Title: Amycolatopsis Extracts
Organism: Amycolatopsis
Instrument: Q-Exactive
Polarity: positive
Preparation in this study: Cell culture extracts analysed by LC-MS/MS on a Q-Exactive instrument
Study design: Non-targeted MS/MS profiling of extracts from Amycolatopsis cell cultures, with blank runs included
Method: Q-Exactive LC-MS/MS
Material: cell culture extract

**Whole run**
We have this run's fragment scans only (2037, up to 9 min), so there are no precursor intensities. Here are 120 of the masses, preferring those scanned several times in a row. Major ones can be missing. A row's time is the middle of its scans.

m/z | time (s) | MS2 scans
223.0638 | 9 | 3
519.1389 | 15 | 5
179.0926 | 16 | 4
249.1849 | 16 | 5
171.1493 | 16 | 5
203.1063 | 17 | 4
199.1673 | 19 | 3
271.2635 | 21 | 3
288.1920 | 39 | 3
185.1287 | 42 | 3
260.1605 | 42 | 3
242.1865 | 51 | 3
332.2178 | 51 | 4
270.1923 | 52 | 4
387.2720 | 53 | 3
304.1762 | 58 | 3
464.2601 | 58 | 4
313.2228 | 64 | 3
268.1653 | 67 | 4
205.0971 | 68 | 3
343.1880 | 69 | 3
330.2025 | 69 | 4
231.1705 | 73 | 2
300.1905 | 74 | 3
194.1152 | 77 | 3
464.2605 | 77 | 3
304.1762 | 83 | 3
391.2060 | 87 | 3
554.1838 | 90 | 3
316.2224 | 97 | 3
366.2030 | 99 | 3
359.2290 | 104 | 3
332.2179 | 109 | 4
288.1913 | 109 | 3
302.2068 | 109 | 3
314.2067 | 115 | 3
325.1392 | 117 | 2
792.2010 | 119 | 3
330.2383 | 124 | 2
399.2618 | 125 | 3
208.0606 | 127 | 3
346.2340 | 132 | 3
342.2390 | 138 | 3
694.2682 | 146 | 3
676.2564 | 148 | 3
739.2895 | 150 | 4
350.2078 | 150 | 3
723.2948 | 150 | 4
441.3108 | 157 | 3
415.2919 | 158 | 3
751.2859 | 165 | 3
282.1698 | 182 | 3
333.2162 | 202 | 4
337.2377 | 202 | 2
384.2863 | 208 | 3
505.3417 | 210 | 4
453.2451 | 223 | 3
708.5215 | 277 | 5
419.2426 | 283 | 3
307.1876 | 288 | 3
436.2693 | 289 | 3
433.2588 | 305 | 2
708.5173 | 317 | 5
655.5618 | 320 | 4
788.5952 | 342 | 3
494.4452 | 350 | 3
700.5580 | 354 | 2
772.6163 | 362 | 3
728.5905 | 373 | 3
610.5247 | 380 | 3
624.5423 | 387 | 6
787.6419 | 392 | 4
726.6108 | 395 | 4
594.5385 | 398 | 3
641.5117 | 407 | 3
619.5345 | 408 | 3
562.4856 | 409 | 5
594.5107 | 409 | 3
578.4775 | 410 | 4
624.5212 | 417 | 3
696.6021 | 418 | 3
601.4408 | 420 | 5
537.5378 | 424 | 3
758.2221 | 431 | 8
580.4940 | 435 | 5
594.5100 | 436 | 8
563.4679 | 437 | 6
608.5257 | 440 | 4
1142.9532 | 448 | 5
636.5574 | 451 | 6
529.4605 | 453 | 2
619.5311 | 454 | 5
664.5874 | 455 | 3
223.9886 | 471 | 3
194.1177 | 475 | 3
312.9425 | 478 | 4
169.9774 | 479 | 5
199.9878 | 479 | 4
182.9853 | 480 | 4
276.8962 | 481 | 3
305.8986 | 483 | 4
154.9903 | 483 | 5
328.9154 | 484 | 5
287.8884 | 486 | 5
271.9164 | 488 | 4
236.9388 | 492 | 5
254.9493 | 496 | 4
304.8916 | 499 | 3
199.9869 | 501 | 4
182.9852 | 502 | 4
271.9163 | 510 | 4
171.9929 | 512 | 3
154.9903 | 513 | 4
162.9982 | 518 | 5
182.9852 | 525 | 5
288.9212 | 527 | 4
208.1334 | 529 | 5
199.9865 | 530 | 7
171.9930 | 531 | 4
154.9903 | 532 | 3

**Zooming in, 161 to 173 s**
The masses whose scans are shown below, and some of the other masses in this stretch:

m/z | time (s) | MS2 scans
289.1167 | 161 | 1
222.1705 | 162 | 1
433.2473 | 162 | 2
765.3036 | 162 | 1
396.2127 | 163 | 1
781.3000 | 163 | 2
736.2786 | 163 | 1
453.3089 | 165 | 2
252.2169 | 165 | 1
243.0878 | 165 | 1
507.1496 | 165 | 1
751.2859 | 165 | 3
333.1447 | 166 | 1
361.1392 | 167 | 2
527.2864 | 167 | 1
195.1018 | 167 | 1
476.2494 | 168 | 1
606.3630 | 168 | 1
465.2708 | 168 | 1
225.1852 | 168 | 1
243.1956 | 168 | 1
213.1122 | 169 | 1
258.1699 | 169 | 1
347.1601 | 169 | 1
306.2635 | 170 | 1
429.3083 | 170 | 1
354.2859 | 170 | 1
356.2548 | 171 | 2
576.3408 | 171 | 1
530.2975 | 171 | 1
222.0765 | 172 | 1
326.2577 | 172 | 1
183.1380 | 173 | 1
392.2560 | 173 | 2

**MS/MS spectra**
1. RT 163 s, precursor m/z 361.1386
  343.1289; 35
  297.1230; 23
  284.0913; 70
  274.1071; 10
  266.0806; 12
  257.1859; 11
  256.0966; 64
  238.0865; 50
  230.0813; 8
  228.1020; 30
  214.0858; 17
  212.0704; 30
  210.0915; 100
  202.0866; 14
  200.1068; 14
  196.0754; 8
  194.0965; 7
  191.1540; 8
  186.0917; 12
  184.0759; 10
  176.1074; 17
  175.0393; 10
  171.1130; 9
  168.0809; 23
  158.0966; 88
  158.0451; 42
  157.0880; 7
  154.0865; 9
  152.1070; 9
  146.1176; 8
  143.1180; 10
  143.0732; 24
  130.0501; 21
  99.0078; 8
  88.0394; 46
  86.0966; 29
Likely formula C18H20N2O6 ([M+H]+, ion C18H21N2O6+). A better scan would help confirm this.
Assigned peaks:
  m/z 343.1289 C18H19N2O5+ (H2O lost)
  m/z 297.1230 C17H17N2O3+ (CH2O2 + H2O lost)
  m/z 284.0913 C16H14NO4+ (C2H7NO2 lost)
  m/z 274.1071 C15H16NO4+ (C3H5NO2 lost)
  m/z 266.0806 C16H12NO3+
  m/z 256.0966 C15H14NO3+
  m/z 238.0865 C15H12NO2+
  m/z 230.0813 C13H12NO3+
  m/z 228.1020 C14H14NO2+
  m/z 214.0858 C13H12NO2+
  m/z 212.0704 C13H10NO2+
  m/z 210.0915 C14H12NO+
  m/z 202.0866 C12H12NO2+
  m/z 200.1068 C13H14NO+
  m/z 196.0754 C13H10NO+
  m/z 194.0965 C14H12N+
  m/z 186.0917 C12H12NO+
  m/z 184.0759 C12H10NO+
  m/z 176.1074 C11H14NO+
  m/z 175.0393 C10H7O3+
  m/z 171.1130 C8H15N2O2+
  m/z 168.0809 C12H10N+
  m/z 158.0966 C11H12N+
  m/z 158.0451 C6H8NO4+
  m/z 154.0865 C8H12NO2+
  m/z 152.1070 C9H14NO+
  m/z 143.1180 C7H15N2O+
  m/z 143.0732 C10H9N+•
  m/z 130.0501 C5H8NO3+
  m/z 99.0078 C4H3O3+
  m/z 88.0394 C3H6NO2+
  m/z 86.0966 C5H12N+

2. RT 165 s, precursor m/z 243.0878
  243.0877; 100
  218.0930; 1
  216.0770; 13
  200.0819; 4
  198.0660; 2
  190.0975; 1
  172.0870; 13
[M+H]+, C12H10N4O2, Cc1cc2nc3[nH]c(=O)[nH]c(=O)c3nc2cc1C, lumichrome [level 2]. Compound class: Organoheterocyclic compounds > Pteridines and derivatives.
Assigned peaks:
  m/z 243.0877 precursor
  m/z 216.0770 C11H10N3O2+ (HCN lost)
  m/z 200.0819 C11H10N3O+ (HNCO lost)
  m/z 198.0660 C11H8N3O+ (CH3NO lost)
  m/z 172.0870 C10H10N3+ (C2HNO2 lost)

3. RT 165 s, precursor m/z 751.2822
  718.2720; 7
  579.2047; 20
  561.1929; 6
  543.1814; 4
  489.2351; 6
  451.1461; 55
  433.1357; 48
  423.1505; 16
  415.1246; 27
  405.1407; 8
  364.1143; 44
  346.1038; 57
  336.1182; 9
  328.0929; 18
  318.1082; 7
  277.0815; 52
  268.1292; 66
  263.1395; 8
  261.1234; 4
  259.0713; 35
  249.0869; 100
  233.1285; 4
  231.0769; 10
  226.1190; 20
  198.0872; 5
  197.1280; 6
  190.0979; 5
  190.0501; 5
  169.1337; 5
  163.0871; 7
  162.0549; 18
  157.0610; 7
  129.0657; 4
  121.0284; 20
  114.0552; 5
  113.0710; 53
By mass alone: 169.1337 C9H17N2O+, 157.0610 C6H9N2O3+, 114.0552 C5H8NO2+, 113.0710 C5H9N2O+. No confident formula. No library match.

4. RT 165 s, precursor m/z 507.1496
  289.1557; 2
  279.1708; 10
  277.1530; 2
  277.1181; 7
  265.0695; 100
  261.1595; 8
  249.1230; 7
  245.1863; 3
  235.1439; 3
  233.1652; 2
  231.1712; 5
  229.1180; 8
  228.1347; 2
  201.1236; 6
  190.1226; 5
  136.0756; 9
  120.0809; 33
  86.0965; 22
Elutes with scan 2, and the two masses fit one molecule, C12H10N4O2, as [M+H]+ there and [2M+Na]+ here. [2M+Na]+ of C12H10N4O2, probably lumichrome, Cc1cc2nc3[nH]c(=O)[nH]c(=O)c3nc2cc1C. Likely class: Pteridines and derivatives. This ion alone may not settle the call.
Assigned peaks:
  m/z 265.0695 C12H10N4NaO2+
  m/z 136.0756 C8H10NO+
  m/z 120.0809 C8H10N+

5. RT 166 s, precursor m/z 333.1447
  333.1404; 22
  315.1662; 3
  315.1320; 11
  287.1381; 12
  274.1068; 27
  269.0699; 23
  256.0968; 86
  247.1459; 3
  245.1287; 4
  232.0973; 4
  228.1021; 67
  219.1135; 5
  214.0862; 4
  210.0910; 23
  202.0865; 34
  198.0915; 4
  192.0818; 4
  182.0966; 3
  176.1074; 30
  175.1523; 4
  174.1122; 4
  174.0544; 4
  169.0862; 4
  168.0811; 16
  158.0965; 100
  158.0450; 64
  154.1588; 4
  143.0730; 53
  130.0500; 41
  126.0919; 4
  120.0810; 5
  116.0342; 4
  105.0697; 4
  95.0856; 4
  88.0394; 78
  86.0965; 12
Likely formula C17H20N2O5 ([M+H]+, ion C17H21N2O5+).
Assigned peaks:
  m/z 287.1381 C16H19N2O3+ (CH2O2 lost)
  m/z 274.1068 C15H16NO4+ (C2H5NO lost)
  m/z 256.0968 C15H14NO3+ (C2H7NO2 lost)
  m/z 228.1021 C14H14NO2+
  m/z 219.1135 C12H15N2O2+
  m/z 214.0862 C13H12NO2+
  m/z 210.0910 C14H12NO+
  m/z 202.0865 C12H12NO2+
  m/z 198.0915 C13H12NO+
  m/z 176.1074 C11H14NO+
  m/z 174.1122 C8H16NO3+
  m/z 168.0811 C12H10N+
  m/z 158.0965 C11H12N+
  m/z 158.0450 C6H8NO4+
  m/z 143.0730 C10H9N+•
  m/z 130.0500 C5H8NO3+
  m/z 120.0810 C8H10N+
  m/z 116.0342 C4H6NO3+
  m/z 88.0394 C3H6NO2+
  m/z 86.0965 C5H12N+

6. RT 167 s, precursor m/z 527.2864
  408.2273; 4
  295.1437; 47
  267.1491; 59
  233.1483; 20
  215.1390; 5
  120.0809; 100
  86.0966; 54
Likely formula C28H38N4O6 ([M+H]+, ion C28H39N4O6+). Likely class: Polypeptides.
Assigned peaks:
  m/z 408.2273 C24H30N3O3+
  m/z 295.1437 C18H19N2O2+
  m/z 267.1491 C17H19N2O+
  m/z 215.1390 C10H19N2O3+
  m/z 120.0809 C8H10N+
  m/z 86.0966 C5H12N+
Chance of each structure for C28H38N4O6 [M+H]+:
  CC(C)CC(NC(=O)C(Cc1ccccc1)NC(=O)C(N)Cc1ccccc1)C(=O)NC(C(=O)O)C(C)O (in silico) (6%)
  CCC(C)C(NC(=O)C(Cc1ccccc1)NC(=O)C(N)Cc1ccccc1)C(=O)NC(C(=O)O)C(C)O (in silico) (4%)
  something else (90%)

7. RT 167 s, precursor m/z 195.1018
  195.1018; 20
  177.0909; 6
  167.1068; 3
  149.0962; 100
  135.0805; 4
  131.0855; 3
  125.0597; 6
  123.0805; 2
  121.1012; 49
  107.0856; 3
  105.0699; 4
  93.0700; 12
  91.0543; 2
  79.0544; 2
The ion is C11H15O3+.
Assigned peaks:
  m/z 195.1018 precursor
  m/z 177.0909 C11H13O2+ (H2O lost)
  m/z 149.0962 C10H13O+ (CH2O2 lost)
  m/z 135.0805 C9H11O+ (C2H4O2 lost)
  m/z 125.0597 C7H9O2+ (C4H6O lost)
  m/z 121.1012 C9H13+ (C2H2O3 lost)
  m/z 105.0699 C8H9+ (C3H6O3 lost)
  m/z 93.0700 C7H9+

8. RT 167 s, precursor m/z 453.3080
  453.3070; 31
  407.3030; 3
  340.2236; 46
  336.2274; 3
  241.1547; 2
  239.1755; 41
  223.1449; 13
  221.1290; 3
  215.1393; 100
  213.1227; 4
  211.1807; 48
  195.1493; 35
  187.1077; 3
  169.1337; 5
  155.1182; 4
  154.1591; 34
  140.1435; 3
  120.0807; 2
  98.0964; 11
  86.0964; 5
Likely formula C23H40N4O5 ([M+H]+, ion C23H41N4O5+).
Assigned peaks:
  m/z 453.3070 precursor
  m/z 340.2236 C17H30N3O4+
  m/z 239.1755 C13H23N2O2+
  m/z 223.1449 C12H19N2O2+
  m/z 215.1393 C10H19N2O3+
  m/z 211.1807 C12H23N2O+
  m/z 195.1493 C11H19N2O+
  m/z 169.1337 C9H17N2O+
  m/z 155.1182 C8H15N2O+
  m/z 154.1591 C10H20N+
  m/z 98.0964 C6H12N+
  m/z 86.0964 C5H12N+

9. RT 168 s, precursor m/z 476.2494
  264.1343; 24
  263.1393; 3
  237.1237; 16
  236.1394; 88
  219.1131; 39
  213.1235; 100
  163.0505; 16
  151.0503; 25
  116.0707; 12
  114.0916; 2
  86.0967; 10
By mass alone: 116.0707 C5H10NO2+, 86.0967 C5H12N+. No confident formula. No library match.

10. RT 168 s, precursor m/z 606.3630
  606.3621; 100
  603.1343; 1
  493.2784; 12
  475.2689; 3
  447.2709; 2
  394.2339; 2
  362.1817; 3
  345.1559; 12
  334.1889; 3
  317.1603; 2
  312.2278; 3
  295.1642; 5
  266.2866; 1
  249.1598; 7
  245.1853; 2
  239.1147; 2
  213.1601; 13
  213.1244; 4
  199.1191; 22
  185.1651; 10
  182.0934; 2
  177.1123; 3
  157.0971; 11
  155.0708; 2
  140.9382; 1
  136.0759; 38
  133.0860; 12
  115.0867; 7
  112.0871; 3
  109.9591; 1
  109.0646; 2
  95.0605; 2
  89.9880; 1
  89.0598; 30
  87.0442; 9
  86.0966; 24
By mass alone: 157.0971 C7H13N2O2+, 136.0759 C8H10NO+, 133.0860 C6H13O3+, 115.0867 C5H11N2O+, 112.0871 C5H10N3+, 95.0605 C5H7N2+, 89.0598 C4H9O2+, 87.0442 C4H7O2+, 86.0966 C5H12N+. No confident formula. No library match.

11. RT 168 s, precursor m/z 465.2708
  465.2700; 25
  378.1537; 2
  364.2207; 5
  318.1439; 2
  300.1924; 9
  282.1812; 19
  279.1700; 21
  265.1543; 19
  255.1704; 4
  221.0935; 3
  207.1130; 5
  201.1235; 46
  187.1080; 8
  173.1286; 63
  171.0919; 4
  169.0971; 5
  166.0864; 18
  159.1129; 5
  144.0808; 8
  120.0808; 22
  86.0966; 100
Likely formula C23H36N4O6 ([M+H]+, ion C23H37N4O6+). Likely class: Polypeptides.
Assigned peaks:
  m/z 465.2700 precursor
  m/z 300.1924 C14H26N3O4+
  m/z 282.1812 C14H24N3O3+
  m/z 279.1700 C15H23N2O3+
  m/z 265.1543 C14H21N2O3+
  m/z 255.1704 C13H23N2O3+
  m/z 207.1130 C11H15N2O2+
  m/z 201.1235 C9H17N2O3+
  m/z 187.1080 C8H15N2O3+
  m/z 173.1286 C8H17N2O2+
  m/z 171.0919 C11H11N2+
  m/z 169.0971 C8H13N2O2+
  m/z 166.0864 C9H12NO2+
  m/z 159.1129 C7H15N2O2+
  m/z 144.0808 C10H10N+
  m/z 120.0808 C8H10N+
  m/z 86.0966 C5H12N+

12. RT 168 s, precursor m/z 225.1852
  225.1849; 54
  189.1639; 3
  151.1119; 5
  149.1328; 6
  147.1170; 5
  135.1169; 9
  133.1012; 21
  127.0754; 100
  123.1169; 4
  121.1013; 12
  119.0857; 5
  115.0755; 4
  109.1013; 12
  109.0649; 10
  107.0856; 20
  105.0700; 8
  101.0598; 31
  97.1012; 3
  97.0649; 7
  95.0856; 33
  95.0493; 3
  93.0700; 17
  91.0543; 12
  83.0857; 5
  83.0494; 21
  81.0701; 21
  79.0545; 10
The ion is C14H25O2+.
Assigned peaks:
  m/z 225.1849 precursor
  m/z 151.1119 C10H15O+ (C4H10O lost)
  m/z 149.1328 C11H17+ (C3H8O2 lost)
  m/z 147.1170 C11H15+
  m/z 135.1169 C10H15+ (C4H10O2 lost)
  m/z 127.0754 C7H11O2+ (C7H14 lost)
  m/z 121.1013 C9H13+
  m/z 119.0857 C9H11+
  m/z 115.0755 C6H11O2+
  m/z 109.1013 C8H13+
  m/z 109.0649 C7H9O+
  m/z 107.0856 C8H11+
  m/z 105.0700 C8H9+
  m/z 101.0598 C5H9O2+
  m/z 97.0649 C6H9O+
  m/z 95.0856 C7H11+
  m/z 93.0700 C7H9+
  m/z 91.0543 C7H7+
  m/z 83.0857 C6H11+
  m/z 83.0494 C5H7O+
  m/z 81.0701 C6H9+
  m/z 79.0545 C6H7+

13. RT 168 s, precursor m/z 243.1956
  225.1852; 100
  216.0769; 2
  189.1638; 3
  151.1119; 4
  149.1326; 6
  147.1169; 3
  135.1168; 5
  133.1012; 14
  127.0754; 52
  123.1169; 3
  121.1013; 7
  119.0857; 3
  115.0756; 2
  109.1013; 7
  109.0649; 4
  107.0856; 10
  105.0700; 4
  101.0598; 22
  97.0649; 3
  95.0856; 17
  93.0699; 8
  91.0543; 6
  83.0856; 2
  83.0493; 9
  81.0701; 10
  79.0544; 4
Likely formula C14H26O3 ([M+H]+, ion C14H27O3+).
Assigned peaks:
  m/z 225.1852 C14H25O2+ (H2O lost)
  m/z 149.1326 C11H17+
  m/z 133.1012 C10H13+
  m/z 127.0754 C7H11O2+
  m/z 121.1013 C9H13+
  m/z 109.1013 C8H13+
  m/z 109.0649 C7H9O+
  m/z 107.0856 C8H11+
  m/z 101.0598 C5H9O2+
  m/z 95.0856 C7H11+
  m/z 93.0699 C7H9+
  m/z 91.0543 C7H7+
  m/z 83.0493 C5H7O+
  m/z 81.0701 C6H9+

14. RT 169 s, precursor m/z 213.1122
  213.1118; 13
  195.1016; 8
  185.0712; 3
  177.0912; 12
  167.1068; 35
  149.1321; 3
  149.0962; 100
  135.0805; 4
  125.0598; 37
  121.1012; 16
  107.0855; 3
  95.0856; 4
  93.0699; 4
The ion is C11H17O4+.
Assigned peaks:
  m/z 213.1118 precursor
  m/z 195.1016 C11H15O3+ (H2O lost)
  m/z 177.0912 C11H13O2+ (2 H2O lost)
  m/z 167.1068 C10H15O2+ (CH2O2 lost)
  m/z 149.0962 C10H13O+ (CH2O2 + H2O lost)
  m/z 125.0598 C7H9O2+ (C4H8O2 lost)
  m/z 121.1012 C9H13+ (C2H4O4 lost)
  m/z 95.0856 C7H11+

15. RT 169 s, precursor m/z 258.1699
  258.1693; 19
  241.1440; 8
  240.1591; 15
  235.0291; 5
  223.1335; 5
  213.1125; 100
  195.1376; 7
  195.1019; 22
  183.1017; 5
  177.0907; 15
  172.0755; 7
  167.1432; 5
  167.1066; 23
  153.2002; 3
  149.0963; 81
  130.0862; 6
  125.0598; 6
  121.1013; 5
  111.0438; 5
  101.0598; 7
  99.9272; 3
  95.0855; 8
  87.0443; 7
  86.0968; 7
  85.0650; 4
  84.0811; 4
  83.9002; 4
The ion is C13H24NO4+.
Assigned peaks:
  m/z 258.1693 precursor
  m/z 241.1440 C13H21O4+ (NH3 lost)
  m/z 240.1591 C13H22NO3+ (H2O lost)
  m/z 223.1335 C13H19O3+ (H2O + NH3 lost)
  m/z 213.1125 C11H17O4+ (C2H7N lost)
  m/z 195.1376 C12H19O2+ (CH5NO2 lost)
  m/z 195.1019 C11H15O3+
  m/z 183.1017 C10H15O3+ (C3H9NO lost)
  m/z 177.0907 C11H13O2+
  m/z 167.1432 C11H19O+ (C2H5NO3 lost)
  m/z 167.1066 C10H15O2+ (C3H9NO2 lost)
  m/z 149.0963 C10H13O+
  m/z 125.0598 C7H9O2+
  m/z 121.1013 C9H13+
  m/z 111.0438 C6H7O2+
  m/z 101.0598 C5H9O2+
  m/z 95.0855 C7H11+
  m/z 87.0443 C4H7O2+

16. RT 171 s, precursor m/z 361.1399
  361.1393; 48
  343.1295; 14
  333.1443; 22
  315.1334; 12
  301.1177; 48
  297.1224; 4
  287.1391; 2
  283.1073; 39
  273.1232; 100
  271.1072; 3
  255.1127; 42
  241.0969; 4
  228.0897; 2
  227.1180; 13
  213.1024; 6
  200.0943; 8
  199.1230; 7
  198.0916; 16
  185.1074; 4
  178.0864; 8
Likely formula C18H20N2O6 ([M+H]+, ion C18H21N2O6+).
Assigned peaks:
  m/z 361.1393 precursor
  m/z 343.1295 C18H19N2O5+ (H2O lost)
  m/z 333.1443 C17H21N2O5+ (CO lost)
  m/z 315.1334 C17H19N2O4+ (CH2O2 lost)
  m/z 301.1177 C16H17N2O4+ (C2H4O2 lost)
  m/z 283.1073 C16H15N2O3+ (C2H6O3 lost)
  m/z 273.1232 C15H17N2O3+ (C3H4O3 lost)
  m/z 255.1127 C15H15N2O2+
  m/z 241.0969 C14H13N2O2+
  m/z 227.1180 C14H15N2O+
  m/z 213.1024 C13H13N2O+
  m/z 199.1230 C13H15N2+
  m/z 198.0916 C13H12NO+
  m/z 185.1074 C12H13N2+
  m/z 178.0864 C10H12NO2+
Chance of each structure for C18H20N2O6 [M+H]+:
  CC1=C(CCC(=O)O)C(=Cc2[nH]c(C=O)c(C)c2CCC(=O)O)NC1=O (in silico) (9%)
  Cc1c(-c2[nH]c(C=O)c(CCC(=O)O)c2C)[nH]c(C=O)c1CCC(=O)O (in silico) (3%)
  Cc1c(C=O)[nH]c(-c2[nH]c(C=O)c(C)c2CCC(=O)O)c1CCC(=O)O (in silico) (3%)
  something else (85%)

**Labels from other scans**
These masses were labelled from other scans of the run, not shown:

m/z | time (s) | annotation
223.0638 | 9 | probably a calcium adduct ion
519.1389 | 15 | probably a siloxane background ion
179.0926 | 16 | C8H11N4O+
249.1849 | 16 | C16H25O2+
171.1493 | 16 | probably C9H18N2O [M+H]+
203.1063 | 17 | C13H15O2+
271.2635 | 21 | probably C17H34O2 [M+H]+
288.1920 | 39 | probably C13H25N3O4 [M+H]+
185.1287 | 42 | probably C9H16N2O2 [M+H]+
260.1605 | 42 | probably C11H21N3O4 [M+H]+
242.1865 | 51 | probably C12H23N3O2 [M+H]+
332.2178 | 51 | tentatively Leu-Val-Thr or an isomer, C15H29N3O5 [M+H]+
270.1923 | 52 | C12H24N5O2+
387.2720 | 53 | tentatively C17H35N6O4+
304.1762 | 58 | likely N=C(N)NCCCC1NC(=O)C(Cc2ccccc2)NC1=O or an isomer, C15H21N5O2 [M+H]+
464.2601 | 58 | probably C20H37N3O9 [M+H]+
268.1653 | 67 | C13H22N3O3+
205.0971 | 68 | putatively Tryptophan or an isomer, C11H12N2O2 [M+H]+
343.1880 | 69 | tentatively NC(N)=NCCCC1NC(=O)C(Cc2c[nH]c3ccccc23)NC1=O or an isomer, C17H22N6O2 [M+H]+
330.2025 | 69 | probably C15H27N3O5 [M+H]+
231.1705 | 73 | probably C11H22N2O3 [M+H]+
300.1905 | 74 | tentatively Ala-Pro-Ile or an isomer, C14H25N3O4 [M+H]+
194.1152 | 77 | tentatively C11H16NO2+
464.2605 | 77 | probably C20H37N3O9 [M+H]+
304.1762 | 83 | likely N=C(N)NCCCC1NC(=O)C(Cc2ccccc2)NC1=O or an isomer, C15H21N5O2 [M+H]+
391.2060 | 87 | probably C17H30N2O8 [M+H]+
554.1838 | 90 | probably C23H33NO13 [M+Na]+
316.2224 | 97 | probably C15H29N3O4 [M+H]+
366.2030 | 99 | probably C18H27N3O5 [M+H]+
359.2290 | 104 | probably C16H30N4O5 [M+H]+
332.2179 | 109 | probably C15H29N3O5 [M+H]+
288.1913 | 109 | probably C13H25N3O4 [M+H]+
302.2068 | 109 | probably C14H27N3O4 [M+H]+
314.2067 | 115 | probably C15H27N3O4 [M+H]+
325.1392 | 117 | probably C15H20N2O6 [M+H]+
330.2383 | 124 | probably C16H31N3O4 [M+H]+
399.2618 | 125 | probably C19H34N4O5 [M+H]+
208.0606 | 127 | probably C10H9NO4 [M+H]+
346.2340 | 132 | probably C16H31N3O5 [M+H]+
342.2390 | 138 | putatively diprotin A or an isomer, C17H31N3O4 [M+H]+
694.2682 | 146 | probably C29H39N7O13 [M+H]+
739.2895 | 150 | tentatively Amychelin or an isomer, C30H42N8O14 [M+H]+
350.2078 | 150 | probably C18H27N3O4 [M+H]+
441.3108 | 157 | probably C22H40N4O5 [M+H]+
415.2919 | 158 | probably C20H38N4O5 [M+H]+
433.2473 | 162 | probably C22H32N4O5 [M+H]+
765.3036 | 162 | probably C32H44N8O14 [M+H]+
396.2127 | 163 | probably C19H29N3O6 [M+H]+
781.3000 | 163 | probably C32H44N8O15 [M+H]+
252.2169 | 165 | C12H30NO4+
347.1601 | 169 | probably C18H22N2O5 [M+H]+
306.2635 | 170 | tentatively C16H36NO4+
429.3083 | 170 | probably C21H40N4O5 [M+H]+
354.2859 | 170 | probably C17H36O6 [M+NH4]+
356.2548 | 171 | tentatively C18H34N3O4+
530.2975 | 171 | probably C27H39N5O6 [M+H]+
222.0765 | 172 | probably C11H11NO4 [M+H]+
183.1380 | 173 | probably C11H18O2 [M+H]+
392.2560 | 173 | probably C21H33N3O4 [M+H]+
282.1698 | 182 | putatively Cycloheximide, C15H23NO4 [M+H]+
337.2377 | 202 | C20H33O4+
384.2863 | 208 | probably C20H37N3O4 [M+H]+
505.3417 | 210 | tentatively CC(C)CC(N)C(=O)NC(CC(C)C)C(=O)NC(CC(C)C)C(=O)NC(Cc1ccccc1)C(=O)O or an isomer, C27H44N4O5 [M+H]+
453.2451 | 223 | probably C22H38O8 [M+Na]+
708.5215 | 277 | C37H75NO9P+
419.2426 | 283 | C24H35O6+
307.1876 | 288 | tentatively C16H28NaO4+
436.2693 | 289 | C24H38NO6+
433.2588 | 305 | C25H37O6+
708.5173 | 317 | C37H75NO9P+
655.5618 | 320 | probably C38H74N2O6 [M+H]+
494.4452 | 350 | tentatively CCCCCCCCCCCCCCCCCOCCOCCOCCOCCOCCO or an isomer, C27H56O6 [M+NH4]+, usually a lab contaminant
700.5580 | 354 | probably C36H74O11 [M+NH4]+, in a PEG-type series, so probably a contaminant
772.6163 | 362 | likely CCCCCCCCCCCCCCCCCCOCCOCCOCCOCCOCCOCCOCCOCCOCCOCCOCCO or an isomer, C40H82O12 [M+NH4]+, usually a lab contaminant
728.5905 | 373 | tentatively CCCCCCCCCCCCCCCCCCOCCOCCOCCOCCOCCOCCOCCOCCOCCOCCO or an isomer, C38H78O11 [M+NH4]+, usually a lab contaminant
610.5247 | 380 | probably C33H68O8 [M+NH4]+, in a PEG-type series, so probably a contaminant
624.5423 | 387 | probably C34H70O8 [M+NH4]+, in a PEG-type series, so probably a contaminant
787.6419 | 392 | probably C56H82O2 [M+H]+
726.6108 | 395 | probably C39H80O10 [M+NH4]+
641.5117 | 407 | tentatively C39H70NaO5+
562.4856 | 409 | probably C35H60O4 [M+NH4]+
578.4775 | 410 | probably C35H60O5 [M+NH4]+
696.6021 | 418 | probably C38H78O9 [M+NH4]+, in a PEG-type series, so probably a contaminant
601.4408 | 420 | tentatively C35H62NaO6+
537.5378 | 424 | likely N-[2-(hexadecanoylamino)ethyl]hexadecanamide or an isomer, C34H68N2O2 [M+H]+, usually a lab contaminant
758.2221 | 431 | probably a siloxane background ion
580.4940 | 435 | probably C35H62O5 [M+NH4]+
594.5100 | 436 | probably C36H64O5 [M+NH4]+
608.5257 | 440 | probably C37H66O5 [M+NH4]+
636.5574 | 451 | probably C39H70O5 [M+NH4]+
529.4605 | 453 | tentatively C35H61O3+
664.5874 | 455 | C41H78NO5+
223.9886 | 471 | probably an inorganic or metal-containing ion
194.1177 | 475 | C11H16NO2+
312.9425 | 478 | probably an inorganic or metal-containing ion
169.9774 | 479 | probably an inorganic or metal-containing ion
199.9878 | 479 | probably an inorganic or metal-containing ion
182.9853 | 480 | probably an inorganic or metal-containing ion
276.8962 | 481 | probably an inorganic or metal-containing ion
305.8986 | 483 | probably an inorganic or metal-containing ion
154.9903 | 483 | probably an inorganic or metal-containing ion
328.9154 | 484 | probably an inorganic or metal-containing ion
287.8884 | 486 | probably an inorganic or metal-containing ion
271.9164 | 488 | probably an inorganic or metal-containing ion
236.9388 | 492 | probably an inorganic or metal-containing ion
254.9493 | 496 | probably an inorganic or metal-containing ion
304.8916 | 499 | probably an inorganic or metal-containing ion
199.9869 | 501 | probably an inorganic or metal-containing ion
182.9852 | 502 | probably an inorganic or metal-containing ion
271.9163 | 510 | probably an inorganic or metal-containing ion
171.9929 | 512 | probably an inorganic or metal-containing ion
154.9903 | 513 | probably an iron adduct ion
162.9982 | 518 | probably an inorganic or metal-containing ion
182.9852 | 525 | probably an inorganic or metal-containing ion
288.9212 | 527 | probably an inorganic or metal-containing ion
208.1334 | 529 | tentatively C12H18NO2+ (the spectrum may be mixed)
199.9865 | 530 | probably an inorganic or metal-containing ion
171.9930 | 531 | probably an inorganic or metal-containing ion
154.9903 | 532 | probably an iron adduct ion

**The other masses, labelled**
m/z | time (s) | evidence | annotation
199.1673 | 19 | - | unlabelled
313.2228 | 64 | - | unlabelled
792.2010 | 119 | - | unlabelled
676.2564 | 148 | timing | probably [M+H-H2O]+ of the molecule that gives 694.2682 (C29H39N7O13)
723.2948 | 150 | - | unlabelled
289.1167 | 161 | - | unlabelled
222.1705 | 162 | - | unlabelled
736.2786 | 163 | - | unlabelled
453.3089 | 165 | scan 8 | probably C23H40N4O5 [M+H]+
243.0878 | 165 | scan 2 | putatively lumichrome, C12H10N4O2 [M+H]+
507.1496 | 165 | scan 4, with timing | probably [2M+Na]+ of the molecule that gives 243.0878 (putatively lumichrome)
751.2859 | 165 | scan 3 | unlabelled
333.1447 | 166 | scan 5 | probably C17H20N2O5 [M+H]+
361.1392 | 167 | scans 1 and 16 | probably C18H20N2O6 [M+H]+
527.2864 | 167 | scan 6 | probably C28H38N4O6 [M+H]+
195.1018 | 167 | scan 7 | C11H15O3+
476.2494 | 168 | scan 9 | unlabelled
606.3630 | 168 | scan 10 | unlabelled
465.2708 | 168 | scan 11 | probably C23H36N4O6 [M+H]+
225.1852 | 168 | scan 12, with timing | probably [M+H-H2O]+ of the molecule that gives 243.1956 (C14H26O3)
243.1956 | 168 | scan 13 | probably C14H26O3 [M+H]+
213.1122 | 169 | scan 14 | C11H17O4+
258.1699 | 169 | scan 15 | C13H24NO4+
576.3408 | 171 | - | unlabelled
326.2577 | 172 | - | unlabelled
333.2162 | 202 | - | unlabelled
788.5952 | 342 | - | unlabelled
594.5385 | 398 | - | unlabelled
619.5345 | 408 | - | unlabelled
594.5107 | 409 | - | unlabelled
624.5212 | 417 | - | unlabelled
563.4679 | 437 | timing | probably [M+H]+ of the molecule that gives 580.4940 (C35H62O5)
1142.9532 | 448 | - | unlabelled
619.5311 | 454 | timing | probably [M+H]+ of the molecule that gives 636.5574 (C39H70O5)

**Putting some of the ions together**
- At 146 s, 2 masses probably come from one molecule, C29H39N7O13: 694.2682 [M+H]+ and 676.2564 [M+H-H2O]+.
- At 165 s, 2 masses probably come from one molecule, putatively lumichrome (C12H10N4O2): 243.0878 [M+H]+ and 507.1496 [2M+Na]+.
- At 168 s, 2 masses probably come from one molecule, C14H26O3: 243.1956 [M+H]+ and 225.1852 [M+H-H2O]+.
- At 435 s, 2 masses probably come from one molecule, C35H62O5: 580.4940 [M+NH4]+ and 563.4679 [M+H]+.
- At 451 s, 2 masses probably come from one molecule, C39H70O5: 636.5574 [M+NH4]+ and 619.5311 [M+H]+.